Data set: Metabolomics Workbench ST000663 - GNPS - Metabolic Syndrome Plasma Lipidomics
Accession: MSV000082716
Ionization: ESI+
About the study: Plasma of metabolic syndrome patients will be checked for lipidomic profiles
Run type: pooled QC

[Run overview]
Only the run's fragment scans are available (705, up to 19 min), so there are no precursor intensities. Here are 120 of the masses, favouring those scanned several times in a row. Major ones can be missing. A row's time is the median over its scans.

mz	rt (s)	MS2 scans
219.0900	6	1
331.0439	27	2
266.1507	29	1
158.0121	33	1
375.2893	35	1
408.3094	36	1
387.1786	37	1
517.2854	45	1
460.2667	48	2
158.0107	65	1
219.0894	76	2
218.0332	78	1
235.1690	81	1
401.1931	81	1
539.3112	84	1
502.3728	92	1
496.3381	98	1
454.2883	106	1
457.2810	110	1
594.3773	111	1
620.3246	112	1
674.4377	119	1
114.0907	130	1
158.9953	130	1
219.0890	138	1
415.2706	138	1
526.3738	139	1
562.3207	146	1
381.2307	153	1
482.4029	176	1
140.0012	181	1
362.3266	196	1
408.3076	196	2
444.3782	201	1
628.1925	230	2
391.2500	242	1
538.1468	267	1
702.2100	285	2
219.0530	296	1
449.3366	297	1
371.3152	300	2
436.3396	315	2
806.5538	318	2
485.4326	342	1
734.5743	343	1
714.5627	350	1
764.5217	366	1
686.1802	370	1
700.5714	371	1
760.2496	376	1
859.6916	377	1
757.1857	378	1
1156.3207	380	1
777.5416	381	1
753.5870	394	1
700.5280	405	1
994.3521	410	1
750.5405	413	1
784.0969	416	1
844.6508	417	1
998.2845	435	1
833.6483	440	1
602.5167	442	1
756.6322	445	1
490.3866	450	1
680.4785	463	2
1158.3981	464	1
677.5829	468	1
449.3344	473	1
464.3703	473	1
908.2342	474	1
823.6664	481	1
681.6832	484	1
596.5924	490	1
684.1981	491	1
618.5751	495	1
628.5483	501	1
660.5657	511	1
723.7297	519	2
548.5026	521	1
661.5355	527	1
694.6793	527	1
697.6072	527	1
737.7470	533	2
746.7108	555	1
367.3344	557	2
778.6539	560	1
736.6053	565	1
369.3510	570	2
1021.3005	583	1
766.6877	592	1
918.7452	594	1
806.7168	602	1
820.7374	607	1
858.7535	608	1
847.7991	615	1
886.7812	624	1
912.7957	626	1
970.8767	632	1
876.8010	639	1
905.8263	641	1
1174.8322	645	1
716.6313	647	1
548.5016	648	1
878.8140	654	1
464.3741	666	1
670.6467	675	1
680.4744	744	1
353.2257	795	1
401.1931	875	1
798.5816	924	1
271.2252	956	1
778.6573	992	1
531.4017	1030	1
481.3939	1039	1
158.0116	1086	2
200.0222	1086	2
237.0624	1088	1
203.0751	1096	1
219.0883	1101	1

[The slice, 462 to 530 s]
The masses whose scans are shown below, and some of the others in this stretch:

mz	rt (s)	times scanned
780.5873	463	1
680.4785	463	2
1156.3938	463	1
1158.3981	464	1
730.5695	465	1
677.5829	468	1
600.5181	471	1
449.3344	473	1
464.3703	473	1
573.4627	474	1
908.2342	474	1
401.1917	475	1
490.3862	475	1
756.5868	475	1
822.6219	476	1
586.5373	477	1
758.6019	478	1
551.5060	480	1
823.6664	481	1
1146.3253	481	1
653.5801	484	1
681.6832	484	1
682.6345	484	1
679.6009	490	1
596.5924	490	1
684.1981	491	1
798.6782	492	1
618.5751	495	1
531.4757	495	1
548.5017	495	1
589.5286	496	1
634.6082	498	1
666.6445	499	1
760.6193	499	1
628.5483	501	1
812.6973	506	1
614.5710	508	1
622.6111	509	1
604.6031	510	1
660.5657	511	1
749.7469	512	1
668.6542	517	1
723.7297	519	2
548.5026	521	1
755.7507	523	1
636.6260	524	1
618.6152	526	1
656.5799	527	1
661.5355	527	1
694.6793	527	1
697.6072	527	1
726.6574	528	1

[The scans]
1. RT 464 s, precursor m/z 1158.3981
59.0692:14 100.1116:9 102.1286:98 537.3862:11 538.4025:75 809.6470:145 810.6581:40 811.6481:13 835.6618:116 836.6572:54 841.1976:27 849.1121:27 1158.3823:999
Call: By mass alone: 102.1286 C6H16N+, 100.1116 C6H14N+.

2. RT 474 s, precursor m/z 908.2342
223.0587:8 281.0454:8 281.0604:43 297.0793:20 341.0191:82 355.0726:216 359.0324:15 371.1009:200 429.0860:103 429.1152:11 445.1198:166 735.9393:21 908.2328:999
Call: Likely siloxane background ion.

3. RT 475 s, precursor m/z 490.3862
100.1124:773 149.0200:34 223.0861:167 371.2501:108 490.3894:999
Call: C30H52NO4+; most likely C30H51NO4 as [M+H]+. No structure assigned. A better scan would help confirm this.
Assigned peaks:
  m/z 100.1124 C6H14N+
  m/z 490.3894 precursor

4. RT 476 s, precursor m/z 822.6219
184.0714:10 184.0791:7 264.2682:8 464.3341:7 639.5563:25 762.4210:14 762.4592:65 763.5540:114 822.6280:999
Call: Best ion formula, uncertain: C46H89KNO8+. This ion alone may not settle the call.

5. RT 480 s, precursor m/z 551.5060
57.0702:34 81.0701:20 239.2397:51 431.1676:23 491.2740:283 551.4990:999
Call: Best ion formula, uncertain: C35H67O4+. A better scan would help confirm this.

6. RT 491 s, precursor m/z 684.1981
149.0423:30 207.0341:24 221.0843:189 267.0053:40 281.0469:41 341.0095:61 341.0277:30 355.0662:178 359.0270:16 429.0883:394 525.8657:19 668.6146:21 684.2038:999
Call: Likely siloxane background ion.

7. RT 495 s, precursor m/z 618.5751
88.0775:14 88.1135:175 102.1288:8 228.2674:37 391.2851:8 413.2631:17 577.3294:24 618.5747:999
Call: Composition C38H77NNaO3+; not identified further. This ion alone may not settle the call.

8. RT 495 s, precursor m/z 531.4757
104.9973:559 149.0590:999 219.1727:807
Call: [M+H]+ of C35H62O3; a weak lead is Irganox 1076, CCCCCCCCCCCCCCCCCCOC(=O)CCc1cc(C(C)(C)C)c(O)c(C(C)(C)C)c1 or something close to it. Class: Fatty Acyls.
Assigned peaks:
  m/z 149.0590 C9H9O2+
  m/z 219.1727 C15H23O+
Structure candidates for C35H62O3 [M+H]+, most likely first:
  Irganox 1076, CCCCCCCCCCCCCCCCCCOC(=O)CCc1cc(C(C)(C)C)c(O)c(C(C)(C)C)c1 0.46
  CCCCCCCCCCCCCCCCCCOC(=O)CCc1cc(CC(C)C)c(O)c(C(C)(C)C)c1 0.06
  CC(C)CCCCCCCCCCCCCCCOC(=O)CCc1cc(C(C)(C)C)c(O)c(C(C)(C)C)c1 0.06
  CCCCCCCCCCCCCCCCC(C)OC(=O)CCc1cc(C(C)(C)C)c(O)c(C(C)(C)C)c1 0.05
  CCCCCCCCCCCCCCCCCCOC(=O)CCc1cc(CC(C)C)c(O)c(CC(C)C)c1 0.05
  other 0.32

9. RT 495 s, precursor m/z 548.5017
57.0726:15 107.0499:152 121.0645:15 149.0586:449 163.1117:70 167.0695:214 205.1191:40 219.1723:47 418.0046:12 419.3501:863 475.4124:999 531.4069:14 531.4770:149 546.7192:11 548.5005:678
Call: Comes out with scan 8, and together they fit one molecule, C35H62O3, as [M+H]+ there and [M+NH4]+ here. [M+NH4]+ of C35H62O3; a weak lead is Irganox 1076, CCCCCCCCCCCCCCCCCCOC(=O)CCc1cc(C(C)(C)C)c(O)c(C(C)(C)C)c1 or something close to it. Class: Fatty Acyls.
Assigned peaks:
  m/z 107.0499 C7H7O+
  m/z 149.0586 C9H9O2+
  m/z 163.1117 C11H15O+
  m/z 167.0695 C9H11O3+
  m/z 419.3501 C27H47O3+
  m/z 475.4124 C31H55O3+ loss of C4H11N
  m/z 531.4770 C35H63O3+ loss of NH3
  m/z 548.5005 precursor

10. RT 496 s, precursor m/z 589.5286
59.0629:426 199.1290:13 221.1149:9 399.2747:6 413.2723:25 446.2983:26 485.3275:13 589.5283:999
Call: Composition C37H69N2O3+; not identified further. This ion alone may not settle the call.

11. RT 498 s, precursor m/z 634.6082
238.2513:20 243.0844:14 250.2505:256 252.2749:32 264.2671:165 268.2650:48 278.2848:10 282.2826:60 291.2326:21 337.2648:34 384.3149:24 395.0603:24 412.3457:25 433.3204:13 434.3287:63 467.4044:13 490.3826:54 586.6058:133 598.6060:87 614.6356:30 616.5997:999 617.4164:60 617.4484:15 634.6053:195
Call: C41H80NO3+; most likely C41H79NO3 as [M+H]+. No structure assigned. A better scan would help confirm this.
Assigned peaks:
  m/z 264.2671 C18H34N+
  m/z 268.2650 C17H34NO+
  m/z 616.5997 C41H78NO2+ loss of H2O

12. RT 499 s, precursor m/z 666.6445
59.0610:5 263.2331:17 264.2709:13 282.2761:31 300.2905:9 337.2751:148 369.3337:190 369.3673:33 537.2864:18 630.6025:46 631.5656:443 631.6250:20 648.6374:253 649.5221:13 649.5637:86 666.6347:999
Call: Likely inorganic or metal-containing ion. A better scan would help confirm this.

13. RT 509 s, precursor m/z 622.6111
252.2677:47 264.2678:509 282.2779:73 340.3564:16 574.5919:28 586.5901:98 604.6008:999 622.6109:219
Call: Fragments are those of a ceramide. Mass fits Cer 18:1;O2/22:0, C40H79NO3, as [M+H]+. Double-bond positions are not determined.
Assigned peaks:
  m/z 252.2677 C17H34N+
  m/z 264.2678 C18H34N+
  m/z 282.2779 C18H36NO+
  m/z 586.5901 C40H76NO+ loss of 2 H2O
  m/z 604.6008 C40H78NO2+ loss of H2O
  m/z 622.6109 precursor

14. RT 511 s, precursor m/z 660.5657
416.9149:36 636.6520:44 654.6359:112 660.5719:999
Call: Elutes with scan 13, and the two masses fit one molecule, C40H79NO3, as [M+H]+ there and [M+K]+ here. So this ion is probably C40H79KNO3+.

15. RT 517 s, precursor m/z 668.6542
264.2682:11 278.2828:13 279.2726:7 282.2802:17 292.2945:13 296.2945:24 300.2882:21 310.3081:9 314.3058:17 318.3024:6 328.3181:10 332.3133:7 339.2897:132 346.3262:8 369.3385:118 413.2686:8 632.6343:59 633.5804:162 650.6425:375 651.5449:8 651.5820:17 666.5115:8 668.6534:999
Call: Tentatively the lipid Cer 42:0;O3 (C42H85NO4, [M+H]+).
Assigned peaks:
  m/z 282.2802 C18H36NO+
  m/z 296.2945 C19H38NO+
  m/z 300.2882 C18H38NO2+
  m/z 314.3058 C19H40NO2+
  m/z 339.2897 C21H39O3+
  m/z 369.3385 C23H45O3+
  m/z 632.6343 C42H82NO2+ loss of 2 H2O
  m/z 650.6425 C42H84NO3+ loss of H2O
  m/z 668.6534 precursor

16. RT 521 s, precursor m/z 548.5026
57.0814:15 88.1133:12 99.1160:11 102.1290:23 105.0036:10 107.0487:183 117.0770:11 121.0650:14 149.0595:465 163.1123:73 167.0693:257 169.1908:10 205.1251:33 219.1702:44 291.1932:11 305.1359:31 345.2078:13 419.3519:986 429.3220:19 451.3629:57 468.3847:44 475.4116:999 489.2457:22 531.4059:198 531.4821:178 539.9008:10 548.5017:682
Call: [M+NH4]+ of C35H62O3; a weak lead is Irganox 1076, CCCCCCCCCCCCCCCCCCOC(=O)CCc1cc(C(C)(C)C)c(O)c(C(C)(C)C)c1 or something close to it.
Assigned peaks:
  m/z 107.0487 C7H7O+
  m/z 149.0595 C9H9O2+
  m/z 163.1123 C11H15O+
  m/z 167.0693 C9H11O3+
  m/z 419.3519 C27H47O3+
  m/z 475.4116 C31H55O3+ loss of C4H11N
  m/z 548.5017 precursor

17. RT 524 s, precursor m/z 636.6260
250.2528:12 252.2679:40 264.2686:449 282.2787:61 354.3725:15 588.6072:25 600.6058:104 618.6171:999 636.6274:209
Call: Fragments are those of a ceramide. Mass fits Cer 18:1;O2/23:0, C41H81NO3, as [M+H]+. Double-bond positions are not determined.
Assigned peaks:
  m/z 264.2686 C18H34N+
  m/z 282.2787 C18H36NO+
  m/z 600.6058 C41H78NO+ loss of 2 H2O
  m/z 618.6171 C41H80NO2+ loss of H2O
  m/z 636.6274 precursor

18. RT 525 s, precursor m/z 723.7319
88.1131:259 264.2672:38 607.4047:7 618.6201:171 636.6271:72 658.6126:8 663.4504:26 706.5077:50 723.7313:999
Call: By mass alone: 88.1131 C5H14N+. Candidate ion formulas, none certain: C46H95N2O3+, score 0.33.

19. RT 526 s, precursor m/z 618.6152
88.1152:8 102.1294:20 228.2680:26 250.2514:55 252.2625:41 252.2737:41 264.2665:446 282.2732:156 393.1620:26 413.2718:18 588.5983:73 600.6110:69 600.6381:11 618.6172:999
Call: Elutes with scan 17, and the two masses fit one molecule, C41H81NO3, as [M+H]+ there and [M+H-H2O]+ here. So this ion is probably C41H80NO2+.

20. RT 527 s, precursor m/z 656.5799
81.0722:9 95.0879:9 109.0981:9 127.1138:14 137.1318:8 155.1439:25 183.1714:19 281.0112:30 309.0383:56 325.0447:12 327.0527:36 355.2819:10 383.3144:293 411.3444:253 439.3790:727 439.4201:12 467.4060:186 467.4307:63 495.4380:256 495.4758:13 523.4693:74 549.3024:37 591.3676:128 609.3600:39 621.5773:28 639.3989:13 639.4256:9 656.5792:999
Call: triacylglycerol; TG 36:0; C39H74O6; [M+NH4]+.
Assigned peaks:
  m/z 383.3144 C23H43O4+
  m/z 411.3444 C25H47O4+
  m/z 439.3790 C27H51O4+
  m/z 467.4060 C29H55O4+
  m/z 495.4380 C31H59O4+
  m/z 523.4693 C33H63O4+
  m/z 656.5792 precursor

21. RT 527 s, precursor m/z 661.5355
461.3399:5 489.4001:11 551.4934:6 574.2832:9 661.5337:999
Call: Comes out with scan 20, and the two masses fit one molecule, C39H74O6, as [M+NH4]+ there and [M+Na]+ here. That would make the ion C39H74NaO6+.

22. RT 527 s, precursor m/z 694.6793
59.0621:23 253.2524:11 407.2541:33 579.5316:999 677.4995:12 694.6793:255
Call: Likely inorganic or metal-containing ion.

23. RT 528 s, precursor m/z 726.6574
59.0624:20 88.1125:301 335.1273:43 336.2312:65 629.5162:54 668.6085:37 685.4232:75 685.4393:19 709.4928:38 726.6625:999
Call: Best ion formula, uncertain: C44H88NO6+. A better scan would help confirm this.

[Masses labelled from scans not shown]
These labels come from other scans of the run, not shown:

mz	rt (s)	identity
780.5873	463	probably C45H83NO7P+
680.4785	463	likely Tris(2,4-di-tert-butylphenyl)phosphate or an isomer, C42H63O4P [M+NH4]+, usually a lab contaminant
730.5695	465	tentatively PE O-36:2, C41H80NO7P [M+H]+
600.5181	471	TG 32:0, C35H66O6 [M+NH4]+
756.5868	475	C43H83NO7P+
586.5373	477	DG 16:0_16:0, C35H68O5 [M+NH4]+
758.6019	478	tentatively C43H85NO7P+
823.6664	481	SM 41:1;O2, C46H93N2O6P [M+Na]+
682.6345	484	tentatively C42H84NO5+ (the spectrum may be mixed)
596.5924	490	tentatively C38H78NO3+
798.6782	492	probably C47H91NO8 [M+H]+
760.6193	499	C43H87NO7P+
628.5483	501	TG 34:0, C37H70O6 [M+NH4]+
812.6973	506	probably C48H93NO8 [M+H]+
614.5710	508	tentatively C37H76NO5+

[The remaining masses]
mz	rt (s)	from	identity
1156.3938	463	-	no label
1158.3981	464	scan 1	no label
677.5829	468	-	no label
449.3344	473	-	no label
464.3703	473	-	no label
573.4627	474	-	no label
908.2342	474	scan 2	probably a siloxane background ion
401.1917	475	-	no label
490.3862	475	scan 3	probably C30H51NO4 [M+H]+
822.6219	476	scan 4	tentatively C46H89KNO8+
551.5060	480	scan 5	tentatively C35H67O4+
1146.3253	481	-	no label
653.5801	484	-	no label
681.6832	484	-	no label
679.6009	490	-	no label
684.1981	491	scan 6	probably a siloxane background ion
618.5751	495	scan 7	probably C38H77NNaO3+
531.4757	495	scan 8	tentatively Irganox 1076 or an isomer, C35H62O3 [M+H]+, usually a lab contaminant
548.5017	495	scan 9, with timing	probably [M+NH4]+ of the molecule that gives 531.4757 (tentatively Irganox 1076 or an isomer), usually a lab contaminant
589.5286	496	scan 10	probably C37H69N2O3+
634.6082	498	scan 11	probably C41H79NO3 [M+H]+
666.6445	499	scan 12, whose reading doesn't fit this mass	no label
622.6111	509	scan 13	Cer 18:1;O2/22:0, C40H79NO3 [M+H]+
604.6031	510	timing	probably [M+H-H2O]+ of the molecule that gives 622.6111 (Cer 18:1;O2/22:0)
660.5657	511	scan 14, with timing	probably [M+K]+ of the molecule that gives 622.6111 (Cer 18:1;O2/22:0)
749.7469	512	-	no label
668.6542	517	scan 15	tentatively Cer 42:0;O3, C42H85NO4 [M+H]+
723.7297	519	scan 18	no label
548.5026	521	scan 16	tentatively Irganox 1076 or an isomer, C35H62O3 [M+NH4]+, usually a lab contaminant
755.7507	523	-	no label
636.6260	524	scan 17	Cer 18:1;O2/23:0, C41H81NO3 [M+H]+
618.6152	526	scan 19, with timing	probably [M+H-H2O]+ of the molecule that gives 636.6260 (Cer 18:1;O2/23:0)
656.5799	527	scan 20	TG 36:0, C39H74O6 [M+NH4]+
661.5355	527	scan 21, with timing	probably [M+Na]+ of the molecule that gives 656.5799 (TG 36:0)
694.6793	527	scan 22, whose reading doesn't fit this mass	no label
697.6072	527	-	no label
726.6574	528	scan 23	tentatively C44H88NO6+

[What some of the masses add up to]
- At 495 s, 2 masses probably come from one molecule, tentatively Irganox 1076 or an isomer (C35H62O3), usually a lab contaminant: 531.4757 [M+H]+ and 548.5017 [M+NH4]+.
- At 509 s, 3 masses probably come from one molecule, Cer 18:1;O2/22:0 (C40H79NO3): 622.6111 [M+H]+, 660.5657 [M+K]+ and 604.6031 [M+H-H2O]+.
- At 524 s, 2 masses probably come from one molecule, Cer 18:1;O2/23:0 (C41H81NO3): 636.6260 [M+H]+ and 618.6152 [M+H-H2O]+.
- At 527 s, 2 masses probably come from one molecule, TG 36:0 (C39H74O6): 656.5799 [M+NH4]+ and 661.5355 [M+Na]+.